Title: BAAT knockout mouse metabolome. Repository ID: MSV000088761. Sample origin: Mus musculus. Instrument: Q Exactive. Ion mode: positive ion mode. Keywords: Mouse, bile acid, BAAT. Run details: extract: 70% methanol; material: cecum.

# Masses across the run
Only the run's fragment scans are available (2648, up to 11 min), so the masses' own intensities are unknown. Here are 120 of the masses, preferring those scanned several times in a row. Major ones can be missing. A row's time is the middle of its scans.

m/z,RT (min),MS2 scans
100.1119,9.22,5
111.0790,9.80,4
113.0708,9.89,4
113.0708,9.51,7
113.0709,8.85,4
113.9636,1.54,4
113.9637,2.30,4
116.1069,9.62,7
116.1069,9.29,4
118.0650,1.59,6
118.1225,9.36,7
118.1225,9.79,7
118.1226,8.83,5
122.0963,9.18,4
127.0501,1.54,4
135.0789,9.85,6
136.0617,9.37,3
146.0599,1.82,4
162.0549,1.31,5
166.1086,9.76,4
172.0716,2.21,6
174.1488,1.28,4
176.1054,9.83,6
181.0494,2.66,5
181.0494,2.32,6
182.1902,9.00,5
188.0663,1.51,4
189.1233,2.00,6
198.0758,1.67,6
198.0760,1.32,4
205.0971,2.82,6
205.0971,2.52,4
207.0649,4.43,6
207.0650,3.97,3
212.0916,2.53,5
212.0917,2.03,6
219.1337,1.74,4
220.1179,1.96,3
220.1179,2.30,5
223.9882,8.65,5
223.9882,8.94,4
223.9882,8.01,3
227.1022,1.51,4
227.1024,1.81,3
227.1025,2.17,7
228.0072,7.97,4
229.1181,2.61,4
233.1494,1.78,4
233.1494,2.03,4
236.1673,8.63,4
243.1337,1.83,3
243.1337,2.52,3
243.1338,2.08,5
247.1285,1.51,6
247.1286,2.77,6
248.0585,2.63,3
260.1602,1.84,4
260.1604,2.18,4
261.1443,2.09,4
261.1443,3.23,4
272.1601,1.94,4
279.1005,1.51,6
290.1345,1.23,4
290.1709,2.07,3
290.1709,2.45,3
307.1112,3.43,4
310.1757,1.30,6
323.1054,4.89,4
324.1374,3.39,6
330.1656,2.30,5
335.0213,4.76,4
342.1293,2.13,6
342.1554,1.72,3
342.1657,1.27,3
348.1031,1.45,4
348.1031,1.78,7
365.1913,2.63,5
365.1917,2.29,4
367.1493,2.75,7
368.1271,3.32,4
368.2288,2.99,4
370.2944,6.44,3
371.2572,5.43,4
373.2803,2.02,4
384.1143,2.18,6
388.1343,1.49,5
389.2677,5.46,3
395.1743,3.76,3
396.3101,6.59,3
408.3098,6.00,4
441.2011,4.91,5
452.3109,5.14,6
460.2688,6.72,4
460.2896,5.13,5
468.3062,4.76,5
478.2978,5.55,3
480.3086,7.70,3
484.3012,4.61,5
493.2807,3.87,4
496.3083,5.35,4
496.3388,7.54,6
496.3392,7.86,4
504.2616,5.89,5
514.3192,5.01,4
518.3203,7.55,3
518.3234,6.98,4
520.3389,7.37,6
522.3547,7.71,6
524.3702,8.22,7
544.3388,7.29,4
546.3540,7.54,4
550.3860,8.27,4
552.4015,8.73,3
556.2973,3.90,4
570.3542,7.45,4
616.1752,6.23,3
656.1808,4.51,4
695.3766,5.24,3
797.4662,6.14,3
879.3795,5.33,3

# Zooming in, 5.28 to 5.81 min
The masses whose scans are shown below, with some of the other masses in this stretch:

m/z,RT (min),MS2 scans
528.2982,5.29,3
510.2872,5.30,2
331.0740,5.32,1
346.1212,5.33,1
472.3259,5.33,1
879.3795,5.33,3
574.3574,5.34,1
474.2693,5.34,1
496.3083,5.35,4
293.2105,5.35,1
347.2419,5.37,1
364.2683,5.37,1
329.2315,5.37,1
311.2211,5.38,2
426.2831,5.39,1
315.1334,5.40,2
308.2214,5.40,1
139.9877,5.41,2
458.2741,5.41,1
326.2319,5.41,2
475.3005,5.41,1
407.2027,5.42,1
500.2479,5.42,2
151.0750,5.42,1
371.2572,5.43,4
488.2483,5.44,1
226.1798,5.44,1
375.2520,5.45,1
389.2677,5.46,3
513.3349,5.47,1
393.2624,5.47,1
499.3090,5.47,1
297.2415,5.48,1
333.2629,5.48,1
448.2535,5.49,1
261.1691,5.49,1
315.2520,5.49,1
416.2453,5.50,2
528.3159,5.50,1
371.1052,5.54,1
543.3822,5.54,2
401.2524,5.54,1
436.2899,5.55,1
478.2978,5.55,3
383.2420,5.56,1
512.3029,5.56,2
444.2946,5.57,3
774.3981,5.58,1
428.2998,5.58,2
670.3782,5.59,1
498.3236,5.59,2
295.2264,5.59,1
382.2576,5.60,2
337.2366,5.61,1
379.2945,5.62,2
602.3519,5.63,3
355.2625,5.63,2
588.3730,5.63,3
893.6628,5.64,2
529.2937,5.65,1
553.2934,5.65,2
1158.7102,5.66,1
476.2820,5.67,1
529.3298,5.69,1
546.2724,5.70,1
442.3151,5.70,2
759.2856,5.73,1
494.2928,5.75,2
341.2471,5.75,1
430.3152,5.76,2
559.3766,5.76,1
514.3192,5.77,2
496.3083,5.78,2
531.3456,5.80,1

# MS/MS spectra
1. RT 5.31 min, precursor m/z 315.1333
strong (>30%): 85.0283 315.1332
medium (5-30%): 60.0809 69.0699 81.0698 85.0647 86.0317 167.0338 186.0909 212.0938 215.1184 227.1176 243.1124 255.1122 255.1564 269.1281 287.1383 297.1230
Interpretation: Ion C17H19N2O4+, likely [M+H]+ of C17H18N2O4; structure open.
Chance of each structure for C17H18N2O4 [M+H]+:
- C=CC1=C(C)C(=O)NC1=Cc1[nH]c(C=O)c(CCC(=O)O)c1C, p=28%
- C=CC1=C(C)C(=Cc2[nH]c(C=O)c(CCC(=O)O)c2C)NC1=O, p=7%
- something else, p=65%
Annotated peaks:
- 60.0809 C3H10N+
- 69.0699 C5H9+
- 81.0698 C6H9+
- 85.0283 C4H5O2+
- 85.0647 C5H9O+
- 167.0338 C8H7O4+
- 186.0909 C12H12NO+
- 215.1184 C13H15N2O+
- 227.1176 C14H15N2O+
- 243.1124 C14H15N2O2+
- 255.1122 C15H15N2O2+
- 269.1281 C16H17N2O2+
- 287.1383 C16H19N2O3+
- 297.1230 C17H17N2O3+
- 315.1332 C17H19N2O4+ precursor

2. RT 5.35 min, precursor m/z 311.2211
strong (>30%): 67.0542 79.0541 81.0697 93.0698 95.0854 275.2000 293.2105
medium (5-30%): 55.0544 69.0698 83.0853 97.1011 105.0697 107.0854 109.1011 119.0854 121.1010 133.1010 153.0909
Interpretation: The ion is C18H31O4+. Likely class: Fatty Acyls.
Annotated peaks:
- 55.0544 C4H7+
- 67.0542 C5H7+
- 69.0698 C5H9+
- 79.0541 C6H7+
- 81.0697 C6H9+
- 83.0853 C6H11+
- 93.0698 C7H9+
- 95.0854 C7H11+
- 97.1011 C7H13+
- 105.0697 C8H9+
- 107.0854 C8H11+
- 109.1011 C8H13+
- 119.0854 C9H11+
- 121.1010 C9H13+
- 133.1010 C10H13+
- 153.0909 C9H13O2+
- 275.2000 C18H27O2+
- 293.2105 C18H29O3+

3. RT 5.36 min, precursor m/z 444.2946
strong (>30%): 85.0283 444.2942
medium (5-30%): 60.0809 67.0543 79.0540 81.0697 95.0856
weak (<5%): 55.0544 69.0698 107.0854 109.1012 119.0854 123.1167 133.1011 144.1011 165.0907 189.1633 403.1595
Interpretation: A weak lead: CAR 16:2;O3, C23H41NO7, [M+H]+.
Annotated peaks:
- 55.0544 C4H7+
- 60.0809 C3H10N+
- 67.0543 C5H7+
- 79.0540 C6H7+
- 81.0697 C6H9+
- 85.0283 C4H5O2+
- 95.0856 C7H11+
- 444.2942 C23H42NO7+ precursor

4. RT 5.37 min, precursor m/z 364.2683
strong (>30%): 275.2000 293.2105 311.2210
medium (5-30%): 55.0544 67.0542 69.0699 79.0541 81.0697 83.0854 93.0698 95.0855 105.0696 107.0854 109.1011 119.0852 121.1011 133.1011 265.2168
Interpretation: Ion C18H38NO6+, likely [M+NH4]+ of C18H34O6; structure open. Likely class: Fatty Acyls.
Chance of each structure for C18H34O6 [M+NH4]+:
- Phloionic acid, O=C(O)CCCCCCCC(O)C(O)CCCCCCCC(=O)O, p=46%
- something else, p=54%
Annotated peaks:
- 55.0544 C4H7+
- 67.0542 C5H7+
- 69.0699 C5H9+
- 79.0541 C6H7+
- 81.0697 C6H9+
- 83.0854 C6H11+
- 93.0698 C7H9+
- 95.0855 C7H11+
- 105.0696 C8H9+
- 107.0854 C8H11+
- 109.1011 C8H13+
- 119.0852 C9H11+
- 121.1011 C9H13+
- 133.1011 C10H13+
- 265.2168 C17H29O2+
- 275.2000 C18H27O2+
- 293.2105 C18H29O3+
- 311.2210 C18H31O4+

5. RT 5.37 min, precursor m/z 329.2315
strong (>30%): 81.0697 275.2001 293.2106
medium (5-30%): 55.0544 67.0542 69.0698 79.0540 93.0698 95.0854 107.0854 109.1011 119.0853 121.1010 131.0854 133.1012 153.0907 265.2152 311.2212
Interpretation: Appears at about the same time as scan 4, and the two masses fit one molecule, C18H34O6, as [M+NH4]+ there and [M+H-H2O]+ here. The ion is then C18H33O5+.
Annotated peaks:
- 55.0544 C4H7+
- 67.0542 C5H7+
- 69.0698 C5H9+
- 79.0540 C6H7+
- 81.0697 C6H9+
- 93.0698 C7H9+
- 95.0854 C7H11+
- 107.0854 C8H11+
- 109.1011 C8H13+
- 119.0853 C9H11+
- 121.1010 C9H13+
- 131.0854 C10H11+
- 133.1012 C10H13+
- 153.0907 C9H13O2+
- 265.2152 C17H29O2+
- 275.2001 C18H27O2+
- 293.2106 C18H29O3+
- 311.2212 C18H31O4+

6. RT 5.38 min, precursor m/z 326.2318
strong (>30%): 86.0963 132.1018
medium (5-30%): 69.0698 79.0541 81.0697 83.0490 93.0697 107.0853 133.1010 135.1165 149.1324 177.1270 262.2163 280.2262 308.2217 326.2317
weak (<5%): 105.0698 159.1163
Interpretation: The ion is C18H32NO4+. Likely class: Carboxylic acids and derivatives.
Annotated peaks:
- 69.0698 C5H9+
- 79.0541 C6H7+
- 81.0697 C6H9+
- 83.0490 C5H7O+
- 86.0963 C5H12N+
- 93.0697 C7H9+
- 105.0698 C8H9+
- 107.0853 C8H11+
- 132.1018 C6H14NO2+
- 133.1010 C10H13+
- 135.1165 C10H15+
- 149.1324 C11H17+
- 159.1163 C12H15+
- 177.1270 C12H17O+
- 262.2163 C17H28NO+
- 280.2262 C17H30NO2+
- 308.2217 C18H30NO3+
- 326.2317 C18H32NO4+ precursor

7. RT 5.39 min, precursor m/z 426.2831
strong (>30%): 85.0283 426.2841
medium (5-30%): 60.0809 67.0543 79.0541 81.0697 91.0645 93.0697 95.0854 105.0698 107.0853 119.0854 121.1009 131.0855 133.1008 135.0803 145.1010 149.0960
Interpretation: [M+H]+ of CAR 16:3;O2, C23H39NO6 (rule-based lipid annotation).
Annotated peaks:
- 60.0809 C3H10N+
- 67.0543 C5H7+
- 79.0541 C6H7+
- 81.0697 C6H9+
- 85.0283 C4H5O2+
- 93.0697 C7H9+
- 95.0854 C7H11+
- 105.0698 C8H9+
- 107.0853 C8H11+
- 119.0854 C9H11+
- 121.1009 C9H13+
- 131.0855 C10H11+
- 133.1008 C10H13+
- 135.0803 C9H11O+
- 145.1010 C11H13+
- 149.0960 C10H13O+
- 426.2841 C23H40NO6+ precursor

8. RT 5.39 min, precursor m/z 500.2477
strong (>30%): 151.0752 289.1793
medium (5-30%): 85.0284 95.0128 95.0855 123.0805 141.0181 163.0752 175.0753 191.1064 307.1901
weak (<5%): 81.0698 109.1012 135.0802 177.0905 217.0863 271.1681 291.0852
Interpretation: Ion C24H38NO10+, likely [M+NH4]+ of C24H34O10; structure open.
Annotated peaks:
- 85.0284 C4H5O2+
- 95.0128 C5H3O2+
- 95.0855 C7H11+
- 123.0805 C8H11O+
- 141.0181 C6H5O4+
- 151.0752 C9H11O2+
- 163.0752 C10H11O2+
- 175.0753 C11H11O2+
- 191.1064 C12H15O2+
- 217.0863 C13H13O3+
- 289.1793 C18H25O3+
- 307.1901 C18H27O4+

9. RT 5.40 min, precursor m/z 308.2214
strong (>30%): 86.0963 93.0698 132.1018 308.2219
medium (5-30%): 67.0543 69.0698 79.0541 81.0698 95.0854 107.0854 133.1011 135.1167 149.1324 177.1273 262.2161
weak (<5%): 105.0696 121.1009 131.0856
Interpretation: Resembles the [M+H]+ spectrum of FA 10:2 amide of leucine (m/z 282.2064); the precursor differs by +C2H2. Likely C18H29NO3, observed as [M+H]+. Suggests C2H2 more (two carbons and a double bond). The formula is firmer than the structure.
Annotated peaks:
- 67.0543 C5H7+
- 69.0698 C5H9+
- 79.0541 C6H7+
- 81.0698 C6H9+
- 86.0963 C5H12N+
- 93.0698 C7H9+
- 95.0854 C7H11+
- 105.0696 C8H9+
- 107.0854 C8H11+
- 121.1009 C9H13+
- 131.0856 C10H11+
- 132.1018 C6H14NO2+
- 133.1011 C10H13+
- 135.1167 C10H15+
- 149.1324 C11H17+
- 177.1273 C12H17O+
- 262.2161 C17H28NO+
- 308.2219 C18H30NO3+ precursor

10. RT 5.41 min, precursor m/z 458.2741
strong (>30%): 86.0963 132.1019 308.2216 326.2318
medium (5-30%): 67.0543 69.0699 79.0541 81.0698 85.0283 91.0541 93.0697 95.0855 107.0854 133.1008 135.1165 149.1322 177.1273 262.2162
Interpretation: The ion is C23H40NO8+. Likely class: Carboxylic acids and derivatives.
Annotated peaks:
- 67.0543 C5H7+
- 69.0699 C5H9+
- 79.0541 C6H7+
- 81.0698 C6H9+
- 85.0283 C4H5O2+
- 86.0963 C5H12N+
- 91.0541 C7H7+
- 93.0697 C7H9+
- 95.0855 C7H11+
- 107.0854 C8H11+
- 132.1019 C6H14NO2+
- 133.1008 C10H13+
- 135.1165 C10H15+
- 149.1322 C11H17+
- 177.1273 C12H17O+
- 262.2162 C17H28NO+
- 308.2216 C18H30NO3+
- 326.2318 C18H32NO4+

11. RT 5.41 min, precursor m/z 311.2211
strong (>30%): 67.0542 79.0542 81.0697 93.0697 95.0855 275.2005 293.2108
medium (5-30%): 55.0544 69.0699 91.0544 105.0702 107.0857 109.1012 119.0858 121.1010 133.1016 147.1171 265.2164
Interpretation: Comes out with scan 4, and together they fit one molecule, C18H34O6, as [M+NH4]+ there and [M+H-2H2O]+ here. So this ion is probably C18H31O4+.
Annotated peaks:
- 55.0544 C4H7+
- 67.0542 C5H7+
- 69.0699 C5H9+
- 79.0542 C6H7+
- 81.0697 C6H9+
- 91.0544 C7H7+
- 93.0697 C7H9+
- 95.0855 C7H11+
- 105.0702 C8H9+
- 107.0857 C8H11+
- 109.1012 C8H13+
- 119.0858 C9H11+
- 121.1010 C9H13+
- 133.1016 C10H13+
- 147.1171 C11H15+
- 265.2164 C17H29O2+
- 275.2005 C18H27O2+
- 293.2108 C18H29O3+

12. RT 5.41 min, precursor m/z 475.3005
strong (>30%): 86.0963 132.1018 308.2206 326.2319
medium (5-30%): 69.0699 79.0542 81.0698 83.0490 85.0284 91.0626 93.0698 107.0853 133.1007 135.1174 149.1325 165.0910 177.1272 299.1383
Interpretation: Ion C23H43N2O8+, likely [M+NH4]+ of C23H39NO8; structure open. Likely class: Carboxylic acids and derivatives.
Chance of each structure for C23H39NO8 [M+NH4]+:
- CCC=CCC1C(CC(=O)NC(C(=O)O)C(C)CC)CCC1OC1OCC(O)C(O)C1O (in silico), p=10%
- something else, p=90%
Annotated peaks:
- 69.0699 C5H9+
- 79.0542 C6H7+
- 81.0698 C6H9+
- 83.0490 C5H7O+
- 85.0284 C4H5O2+
- 86.0963 C5H12N+
- 93.0698 C7H9+
- 107.0853 C8H11+
- 132.1018 C6H14NO2+
- 133.1007 C10H13+
- 135.1174 C10H15+
- 149.1325 C11H17+
- 165.0910 C10H13O2+
- 177.1272 C12H17O+
- 308.2206 C18H30NO3+
- 326.2319 C18H32NO4+

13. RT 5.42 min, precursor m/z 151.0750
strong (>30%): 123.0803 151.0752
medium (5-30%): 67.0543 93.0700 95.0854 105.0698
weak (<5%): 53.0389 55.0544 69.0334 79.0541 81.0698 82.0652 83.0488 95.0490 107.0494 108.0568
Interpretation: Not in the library, but it fragments like 4-Methylcatechol (Cc1ccc(O)c(O)c1) offset by +26.0157 = +C2H2. So [M+H]+ of C9H10O2. Suggests C2H2 more (two carbons and a double bond). The link is tentative.
Annotated peaks:
- 53.0389 C4H5+
- 55.0544 C4H7+
- 67.0543 C5H7+
- 69.0334 C4H5O+
- 79.0541 C6H7+
- 81.0698 C6H9+
- 83.0488 C5H7O+
- 93.0700 C7H9+
- 95.0490 C6H7O+
- 95.0854 C7H11+
- 105.0698 C8H9+
- 107.0494 C7H7O+
- 123.0803 C8H11O+
- 151.0752 C9H11O2+ precursor

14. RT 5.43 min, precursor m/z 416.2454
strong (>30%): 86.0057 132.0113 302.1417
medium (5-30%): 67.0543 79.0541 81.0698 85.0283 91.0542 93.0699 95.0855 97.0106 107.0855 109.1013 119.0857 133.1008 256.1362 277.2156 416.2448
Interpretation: Best ion formula, uncertain: C21H38NO5S+. This ion alone may not settle the call.
Annotated peaks:
- 67.0543 C5H7+
- 79.0541 C6H7+
- 81.0698 C6H9+
- 85.0283 C4H5O2+
- 86.0057 C3H4NS+
- 91.0542 C7H7+
- 93.0699 C7H9+
- 95.0855 C7H11+
- 97.0106 C5H5S+
- 107.0855 C8H11+
- 109.1013 C8H13+
- 119.0857 C9H11+
- 132.0113 C4H6NO2S+
- 133.1008 C10H13+
- 256.1362 C13H22NO2S+
- 277.2156 C18H29O2+
- 302.1417 C14H24NO4S+
- 416.2448 C21H38NO5S+ precursor

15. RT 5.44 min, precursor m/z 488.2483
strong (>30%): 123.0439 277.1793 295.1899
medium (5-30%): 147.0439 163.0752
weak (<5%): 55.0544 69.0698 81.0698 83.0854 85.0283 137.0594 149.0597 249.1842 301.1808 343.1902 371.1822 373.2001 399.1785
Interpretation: Ion C23H38NO10+, likely [M+NH4]+ of C23H34O10; structure open.
Annotated peaks:
- 85.0283 C4H5O2+
- 123.0439 C7H7O2+
- 147.0439 C9H7O2+
- 149.0597 C9H9O2+
- 163.0752 C10H11O2+
- 249.1842 C16H25O2+
- 277.1793 C17H25O3+
- 295.1899 C17H27O4+

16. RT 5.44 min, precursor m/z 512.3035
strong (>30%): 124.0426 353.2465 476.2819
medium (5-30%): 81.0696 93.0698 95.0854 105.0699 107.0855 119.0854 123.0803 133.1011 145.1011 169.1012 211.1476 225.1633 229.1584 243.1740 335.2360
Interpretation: Ion C27H46NO6S+, likely [M+H]+ of C27H45NO6S; structure open. Likely class: Steroids and steroid derivatives.
Chance of each structure for C27H45NO6S [M+H]+:
- CC(CCC(=O)NCCS(C)(=O)=O)C1CCC2C3C(O)CC4CC(O)CCC4(C)C3CC(=O)C12C (in silico), p=13%
- something else, p=87%
Annotated peaks:
- 81.0696 C6H9+
- 93.0698 C7H9+
- 95.0854 C7H11+
- 105.0699 C8H9+
- 107.0855 C8H11+
- 119.0854 C9H11+
- 123.0803 C8H11O+
- 124.0426 C3H10NO2S+
- 133.1011 C10H13+
- 145.1011 C11H13+
- 169.1012 C13H13+
- 211.1476 C16H19+
- 225.1633 C17H21+
- 229.1584 C16H21O+
- 243.1740 C17H23O+
- 335.2360 C24H31O+
- 353.2465 C24H33O2+
- 476.2819 C27H42NO4S+

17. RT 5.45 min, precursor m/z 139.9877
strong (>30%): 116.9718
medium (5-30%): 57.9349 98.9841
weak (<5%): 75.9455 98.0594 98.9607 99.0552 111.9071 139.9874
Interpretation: Reads as inorganic or metal-containing ion. This scan alone may not settle the call.

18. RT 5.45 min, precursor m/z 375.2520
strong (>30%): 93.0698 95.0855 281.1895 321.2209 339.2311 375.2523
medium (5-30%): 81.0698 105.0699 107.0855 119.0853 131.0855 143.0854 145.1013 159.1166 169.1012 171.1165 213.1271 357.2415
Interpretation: The ion is C23H35O4+. Likely class: Steroids and steroid derivatives.
Annotated peaks:
- 81.0698 C6H9+
- 93.0698 C7H9+
- 95.0855 C7H11+
- 105.0699 C8H9+
- 107.0855 C8H11+
- 119.0853 C9H11+
- 131.0855 C10H11+
- 143.0854 C11H11+
- 145.1013 C11H13+
- 159.1166 C12H15+
- 169.1012 C13H13+
- 171.1165 C13H15+
- 213.1271 C15H17O+
- 281.1895 C20H25O+
- 321.2209 C23H29O+
- 339.2311 C23H31O2+
- 357.2415 C23H33O3+
- 375.2523 C23H35O4+ precursor

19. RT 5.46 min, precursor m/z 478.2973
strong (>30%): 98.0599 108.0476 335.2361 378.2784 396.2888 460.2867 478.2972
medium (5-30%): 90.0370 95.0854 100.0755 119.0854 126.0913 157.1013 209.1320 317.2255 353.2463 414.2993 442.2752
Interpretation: The ion is C27H44NO4S+. Likely class: Steroids and steroid derivatives.
Annotated peaks:
- 90.0370 C3H8NS+
- 95.0854 C7H11+
- 98.0599 C5H8NO+
- 100.0755 C5H10NO+
- 108.0476 C3H10NOS+
- 119.0854 C9H11+
- 126.0913 C7H12NO+
- 157.1013 C12H13+
- 209.1320 C16H17+
- 317.2255 C24H29+
- 335.2361 C24H31O+
- 353.2463 C24H33O2+
- 378.2784 C26H36NO+
- 396.2888 C26H38NO2+
- 414.2993 C26H40NO3+
- 442.2752 C27H40NO2S+
- 460.2867 C27H42NO3S+
- 478.2972 C27H44NO4S+ precursor

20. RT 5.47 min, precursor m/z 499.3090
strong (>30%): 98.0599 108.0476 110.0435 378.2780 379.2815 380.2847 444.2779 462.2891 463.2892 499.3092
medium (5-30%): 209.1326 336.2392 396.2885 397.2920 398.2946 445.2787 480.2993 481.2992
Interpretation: Losses from the precursor: H2O to 481.2992, 2 H2O to 463.2892, 3 H2O to 445.2787. Small ions: 98.0599 C5H8NO+.

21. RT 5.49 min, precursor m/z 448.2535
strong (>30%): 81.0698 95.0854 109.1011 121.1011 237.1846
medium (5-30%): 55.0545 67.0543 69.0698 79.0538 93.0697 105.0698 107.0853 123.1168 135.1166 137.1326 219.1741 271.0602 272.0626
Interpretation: Ion C21H38NO9+, likely [M+NH4]+ of C21H34O9; structure open.
Annotated peaks:
- 55.0545 C4H7+
- 67.0543 C5H7+
- 69.0698 C5H9+
- 79.0538 C6H7+
- 81.0698 C6H9+
- 93.0697 C7H9+
- 95.0854 C7H11+
- 105.0698 C8H9+
- 107.0853 C8H11+
- 109.1011 C8H13+
- 121.1011 C9H13+
- 123.1168 C9H15+
- 135.1166 C10H15+
- 137.1326 C10H17+
- 219.1741 C15H23O+
- 237.1846 C15H25O2+

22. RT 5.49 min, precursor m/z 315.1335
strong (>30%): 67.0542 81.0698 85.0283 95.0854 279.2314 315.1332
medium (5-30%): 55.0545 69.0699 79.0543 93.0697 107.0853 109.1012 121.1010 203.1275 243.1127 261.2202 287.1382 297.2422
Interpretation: Best ion formula, uncertain: C17H19N2O4+. This scan alone may not settle the call.
Annotated peaks:
- 55.0545 C4H7+
- 67.0542 C5H7+
- 69.0699 C5H9+
- 79.0543 C6H7+
- 81.0698 C6H9+
- 85.0283 C4H5O2+
- 93.0697 C7H9+
- 95.0854 C7H11+
- 107.0853 C8H11+
- 109.1012 C8H13+
- 121.1010 C9H13+
- 243.1127 C14H15N2O2+
- 287.1382 C16H19N2O3+
- 315.1332 C17H19N2O4+ precursor

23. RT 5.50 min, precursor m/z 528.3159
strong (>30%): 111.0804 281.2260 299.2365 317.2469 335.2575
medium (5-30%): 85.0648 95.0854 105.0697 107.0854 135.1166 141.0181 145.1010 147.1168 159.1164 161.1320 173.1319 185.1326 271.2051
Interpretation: Ion C27H46NO9+, likely [M+NH4]+ of C27H42O9; structure open. Likely class: Steroids and steroid derivatives.
Annotated peaks:
- 85.0648 C5H9O+
- 95.0854 C7H11+
- 105.0697 C8H9+
- 107.0854 C8H11+
- 111.0804 C7H11O+
- 135.1166 C10H15+
- 141.0181 C6H5O4+
- 145.1010 C11H13+
- 147.1168 C11H15+
- 159.1164 C12H15+
- 161.1320 C12H17+
- 173.1319 C13H17+
- 185.1326 C14H17+
- 271.2051 C19H27O+
- 281.2260 C21H29+
- 299.2365 C21H31O+
- 317.2469 C21H33O2+
- 335.2575 C21H35O3+

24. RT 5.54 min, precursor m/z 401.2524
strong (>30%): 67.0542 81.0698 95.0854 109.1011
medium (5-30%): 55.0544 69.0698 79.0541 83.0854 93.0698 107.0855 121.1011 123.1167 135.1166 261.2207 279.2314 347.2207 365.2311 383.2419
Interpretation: Ion C21H37O7+, likely [M+H]+ of C21H36O7; structure open.
Annotated peaks:
- 55.0544 C4H7+
- 67.0542 C5H7+
- 69.0698 C5H9+
- 79.0541 C6H7+
- 81.0698 C6H9+
- 83.0854 C6H11+
- 93.0698 C7H9+
- 95.0854 C7H11+
- 107.0855 C8H11+
- 109.1011 C8H13+
- 121.1011 C9H13+
- 123.1167 C9H15+
- 135.1166 C10H15+
- 261.2207 C18H29O+
- 279.2314 C18H31O2+
- 347.2207 C21H31O4+
- 365.2311 C21H33O5+
- 383.2419 C21H35O6+

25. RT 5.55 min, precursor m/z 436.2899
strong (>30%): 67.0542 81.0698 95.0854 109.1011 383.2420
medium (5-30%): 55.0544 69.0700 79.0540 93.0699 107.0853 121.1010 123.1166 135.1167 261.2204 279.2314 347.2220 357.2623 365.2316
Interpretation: Ion C21H42NO8+, likely [M+NH4]+ of C21H38O8; structure open.
Annotated peaks:
- 55.0544 C4H7+
- 67.0542 C5H7+
- 69.0700 C5H9+
- 79.0540 C6H7+
- 81.0698 C6H9+
- 93.0699 C7H9+
- 95.0854 C7H11+
- 107.0853 C8H11+
- 109.1011 C8H13+
- 121.1010 C9H13+
- 123.1166 C9H15+
- 135.1167 C10H15+
- 261.2204 C18H29O+
- 279.2314 C18H31O2+
- 347.2220 C21H31O4+
- 357.2623 C20H37O5+
- 365.2316 C21H33O5+
- 383.2420 C21H35O6+

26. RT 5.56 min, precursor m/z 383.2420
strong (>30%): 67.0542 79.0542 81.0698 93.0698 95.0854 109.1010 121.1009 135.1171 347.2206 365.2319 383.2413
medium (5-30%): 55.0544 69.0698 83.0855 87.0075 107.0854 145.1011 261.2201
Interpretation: Appears at about the same time as scan 24, and together they fit one molecule, C21H36O7, as [M+H]+ there and [M+H-H2O]+ here. So this ion is probably C21H35O6+.
Annotated peaks:
- 55.0544 C4H7+
- 67.0542 C5H7+
- 69.0698 C5H9+
- 79.0542 C6H7+
- 81.0698 C6H9+
- 83.0855 C6H11+
- 93.0698 C7H9+
- 95.0854 C7H11+
- 107.0854 C8H11+
- 109.1010 C8H13+
- 121.1009 C9H13+
- 135.1171 C10H15+
- 145.1011 C11H13+
- 261.2201 C18H29O+
- 347.2206 C21H31O4+
- 365.2319 C21H33O5+
- 383.2413 C21H35O6+ precursor

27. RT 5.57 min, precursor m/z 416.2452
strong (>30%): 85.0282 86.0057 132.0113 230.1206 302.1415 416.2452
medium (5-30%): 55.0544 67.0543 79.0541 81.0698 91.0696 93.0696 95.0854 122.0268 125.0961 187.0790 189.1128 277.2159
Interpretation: Best ion formula, uncertain: C21H38NO5S+. This ion alone may not settle the call.
Annotated peaks:
- 55.0544 C4H7+
- 67.0543 C5H7+
- 79.0541 C6H7+
- 81.0698 C6H9+
- 85.0282 C4H5O2+
- 86.0057 C3H4NS+
- 93.0696 C7H9+
- 95.0854 C7H11+
- 122.0268 C3H8NO2S+
- 125.0961 C8H13O+
- 132.0113 C4H6NO2S+
- 187.0790 C9H15O2S+
- 189.1128 C9H17O4+
- 230.1206 C11H20NO2S+
- 277.2159 C18H29O2+
- 302.1415 C14H24NO4S+
- 416.2452 C21H38NO5S+ precursor

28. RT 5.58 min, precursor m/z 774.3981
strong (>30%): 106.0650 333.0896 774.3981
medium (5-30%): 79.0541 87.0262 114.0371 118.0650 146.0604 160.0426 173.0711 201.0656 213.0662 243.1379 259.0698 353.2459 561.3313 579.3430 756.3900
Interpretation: Small ions: 118.0650 C8H8N+, 106.0650 C7H8N+, 79.0541 C6H7+.

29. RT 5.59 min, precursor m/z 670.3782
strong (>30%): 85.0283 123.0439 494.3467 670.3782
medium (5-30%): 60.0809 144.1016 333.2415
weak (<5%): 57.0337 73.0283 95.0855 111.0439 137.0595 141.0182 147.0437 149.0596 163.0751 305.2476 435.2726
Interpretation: Ion C34H56NO12+, likely [M+H]+ of C34H55NO12; structure open. Likely class: Fatty Acyls.
Chance of each structure for C34H55NO12 [M+H]+:
- C[N+](C)(C)CC(CC(=O)[O-])OC(=O)CCCCCCCCCCCCCCc1cc(O)cc(OC2OC(C(=O)O)C(O)C(O)C2O)c1 (in silico), p=22%
- something else, p=78%
Annotated peaks:
- 60.0809 C3H10N+
- 85.0283 C4H5O2+
- 123.0439 C7H7O2+
- 144.1016 C7H14NO2+
- 333.2415 C21H33O3+
- 435.2726 C25H39O6+
- 494.3467 C28H48NO6+
- 670.3782 C34H56NO12+ precursor

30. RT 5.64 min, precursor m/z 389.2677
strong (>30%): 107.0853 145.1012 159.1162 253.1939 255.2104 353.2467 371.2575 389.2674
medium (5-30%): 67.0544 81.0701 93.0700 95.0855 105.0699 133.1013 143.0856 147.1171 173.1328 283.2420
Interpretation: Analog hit: cholic acid | CC(CCC(=O)O)C1CCC2C3C(O)CC4CC(O)CCC4(C)C3CC(O)C12C | [M+H-H2O]+ | delta -2.0157 | -H2. Ion formula C24H37O4+. The scaffold is a hypothesis.
Annotated peaks:
- 67.0544 C5H7+
- 81.0701 C6H9+
- 93.0700 C7H9+
- 95.0855 C7H11+
- 105.0699 C8H9+
- 107.0853 C8H11+
- 133.1013 C10H13+
- 143.0856 C11H11+
- 145.1012 C11H13+
- 147.1171 C11H15+
- 159.1162 C12H15+
- 173.1328 C13H17+
- 353.2467 C24H33O2+
- 371.2575 C24H35O3+
- 389.2674 C24H37O4+ precursor

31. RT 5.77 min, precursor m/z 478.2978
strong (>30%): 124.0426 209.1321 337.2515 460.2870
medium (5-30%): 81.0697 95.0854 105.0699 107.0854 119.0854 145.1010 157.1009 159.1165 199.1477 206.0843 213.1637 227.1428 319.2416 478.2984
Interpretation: Level 3: related to the [M+H-2H2O]+ ion of Taurocholic acid, CC(CCC(=O)NCCS(=O)(=O)O)C1CCC2C3C(O)CC4CC(O)CCC4(C)C3CC(O)C12C, with +CH2 -O (-1.9793 Da). That gives C27H44NO4S+. The formula is firmer than the structure.
Annotated peaks:
- 81.0697 C6H9+
- 95.0854 C7H11+
- 105.0699 C8H9+
- 107.0854 C8H11+
- 119.0854 C9H11+
- 124.0426 C3H10NO2S+
- 145.1010 C11H13+
- 157.1009 C12H13+
- 159.1165 C12H15+
- 199.1477 C15H19+
- 206.0843 C8H16NO3S+
- 209.1321 C16H17+
- 213.1637 C16H21+
- 227.1428 C16H19O+
- 319.2416 C24H31+
- 337.2515 C24H33O+
- 460.2870 C27H42NO3S+
- 478.2984 C27H44NO4S+ precursor

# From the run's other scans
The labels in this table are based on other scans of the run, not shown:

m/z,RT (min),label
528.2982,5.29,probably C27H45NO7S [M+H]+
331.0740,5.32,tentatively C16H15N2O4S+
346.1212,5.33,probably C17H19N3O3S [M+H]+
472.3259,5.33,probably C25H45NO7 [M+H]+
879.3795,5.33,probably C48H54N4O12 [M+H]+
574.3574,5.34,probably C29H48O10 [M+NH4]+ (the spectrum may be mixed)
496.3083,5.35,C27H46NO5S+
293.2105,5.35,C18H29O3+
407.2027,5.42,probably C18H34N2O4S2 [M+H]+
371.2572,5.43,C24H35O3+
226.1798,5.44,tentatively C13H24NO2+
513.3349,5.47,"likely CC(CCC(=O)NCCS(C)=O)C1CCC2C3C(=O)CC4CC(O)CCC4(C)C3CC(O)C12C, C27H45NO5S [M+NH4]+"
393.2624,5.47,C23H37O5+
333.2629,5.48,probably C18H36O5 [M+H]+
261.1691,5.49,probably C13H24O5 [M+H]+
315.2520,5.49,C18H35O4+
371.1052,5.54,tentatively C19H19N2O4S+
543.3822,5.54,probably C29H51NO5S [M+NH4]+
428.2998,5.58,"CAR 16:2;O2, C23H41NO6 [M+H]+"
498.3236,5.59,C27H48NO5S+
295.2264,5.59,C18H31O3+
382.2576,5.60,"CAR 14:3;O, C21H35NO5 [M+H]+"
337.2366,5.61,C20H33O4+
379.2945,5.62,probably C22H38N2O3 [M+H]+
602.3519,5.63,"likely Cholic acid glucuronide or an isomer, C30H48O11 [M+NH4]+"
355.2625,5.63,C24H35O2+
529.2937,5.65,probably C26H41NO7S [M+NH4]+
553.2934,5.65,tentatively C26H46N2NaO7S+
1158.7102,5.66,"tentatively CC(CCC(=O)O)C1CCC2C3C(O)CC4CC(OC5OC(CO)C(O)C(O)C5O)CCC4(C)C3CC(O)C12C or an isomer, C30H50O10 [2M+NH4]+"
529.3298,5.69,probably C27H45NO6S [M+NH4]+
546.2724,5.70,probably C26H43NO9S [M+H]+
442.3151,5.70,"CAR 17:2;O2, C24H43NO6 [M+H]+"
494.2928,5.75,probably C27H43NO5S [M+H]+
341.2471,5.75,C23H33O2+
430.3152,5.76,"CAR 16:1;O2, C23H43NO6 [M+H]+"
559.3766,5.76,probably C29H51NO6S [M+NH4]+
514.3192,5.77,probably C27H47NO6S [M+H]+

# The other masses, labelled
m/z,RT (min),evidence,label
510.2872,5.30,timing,probably [M+H-H2O]+ of the molecule that gives 528.2982 (C27H45NO7S)
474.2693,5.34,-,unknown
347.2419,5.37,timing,probably [M+H]+ of the molecule that gives 364.2683 (C18H34O6)
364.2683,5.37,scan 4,probably C18H34O6 [M+NH4]+
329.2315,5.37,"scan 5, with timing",probably [M+H-H2O]+ of the molecule that gives 364.2683 (C18H34O6)
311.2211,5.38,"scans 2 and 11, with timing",probably [M+H-2H2O]+ of the molecule that gives 364.2683 (C18H34O6)
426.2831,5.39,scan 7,"CAR 16:3;O2, C23H39NO6 [M+H]+"
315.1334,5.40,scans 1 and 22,probably C17H18N2O4 [M+H]+
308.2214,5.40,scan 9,probably C18H29NO3 [M+H]+
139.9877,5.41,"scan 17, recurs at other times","probably an inorganic or metal-containing ion (perhaps background, or a peak's tail)"
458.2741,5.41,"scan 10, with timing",probably [M+H]+ of the molecule that gives 475.3005 (C23H39NO8)
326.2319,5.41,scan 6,C18H32NO4+
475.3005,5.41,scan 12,probably C23H39NO8 [M+NH4]+
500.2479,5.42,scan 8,probably C24H34O10 [M+NH4]+
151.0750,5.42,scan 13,probably C9H10O2 [M+H]+
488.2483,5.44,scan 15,probably C23H34O10 [M+NH4]+
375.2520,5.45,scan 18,C23H35O4+
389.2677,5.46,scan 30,C24H37O4+
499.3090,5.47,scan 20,unknown
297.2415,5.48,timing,probably [M+H-2H2O]+ of the molecule that gives 333.2629 (C18H36O5)
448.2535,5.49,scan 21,probably C21H34O9 [M+NH4]+
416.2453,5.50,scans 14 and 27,tentatively C21H38NO5S+
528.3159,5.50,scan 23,probably C27H42O9 [M+NH4]+
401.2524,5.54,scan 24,probably C21H36O7 [M+H]+
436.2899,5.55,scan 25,probably C21H38O8 [M+NH4]+
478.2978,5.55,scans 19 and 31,C27H44NO4S+
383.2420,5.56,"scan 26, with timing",probably [M+H-H2O]+ of the molecule that gives 401.2524 (C21H36O7)
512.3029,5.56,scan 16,probably C27H45NO6S [M+H]+
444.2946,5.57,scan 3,"tentatively CAR 16:2;O3, C23H41NO7 [M+H]+"
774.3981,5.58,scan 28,unknown
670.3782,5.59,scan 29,probably C34H55NO12 [M+H]+
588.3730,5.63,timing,probably [M+NH4]+ of the molecule that gives 1158.7102 (C30H50O10)
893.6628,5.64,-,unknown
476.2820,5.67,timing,probably [M+H-H2O]+ of the molecule that gives 494.2928 (C27H43NO5S)
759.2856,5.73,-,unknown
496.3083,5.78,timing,probably [M+H-H2O]+ of the molecule that gives 514.3192 (C27H47NO6S)
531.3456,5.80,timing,probably [M+NH4]+ of the molecule that gives 514.3192 (C27H47NO6S)

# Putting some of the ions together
- At 5.29 min, 2 masses probably come from one molecule, C27H45NO7S: 528.2982 [M+H]+ and 510.2872 [M+H-H2O]+.
- At 5.37 min, 4 masses probably come from one molecule, C18H34O6: 364.2683 [M+NH4]+, 347.2419 [M+H]+, 329.2315 [M+H-H2O]+ and 311.2211 [M+H-2H2O]+.
- At 5.41 min, 2 masses probably come from one molecule, C23H39NO8: 475.3005 [M+NH4]+ and 458.2741 [M+H]+.
- At 5.48 min, 2 masses probably come from one molecule, C18H36O5: 333.2629 [M+H]+ and 297.2415 [M+H-2H2O]+.
- At 5.54 min, 2 masses probably come from one molecule, C21H36O7: 401.2524 [M+H]+ and 383.2420 [M+H-H2O]+.
- At 5.66 min, 2 masses probably come from one molecule, tentatively CC(CCC(=O)O)C1CCC2C3C(O)CC4CC(OC5OC(CO)C(O)C(O)C5O)CCC4(C)C3CC(O)C12C or an isomer (C30H50O10): 1158.7102 [2M+NH4]+ and 588.3730 [M+NH4]+.
- At 5.75 min, 2 masses probably come from one molecule, C27H43NO5S: 494.2928 [M+H]+ and 476.2820 [M+H-H2O]+.
- At 5.77 min, 3 masses probably come from one molecule, C27H47NO6S: 514.3192 [M+H]+, 531.3456 [M+NH4]+ and 496.3083 [M+H-H2O]+.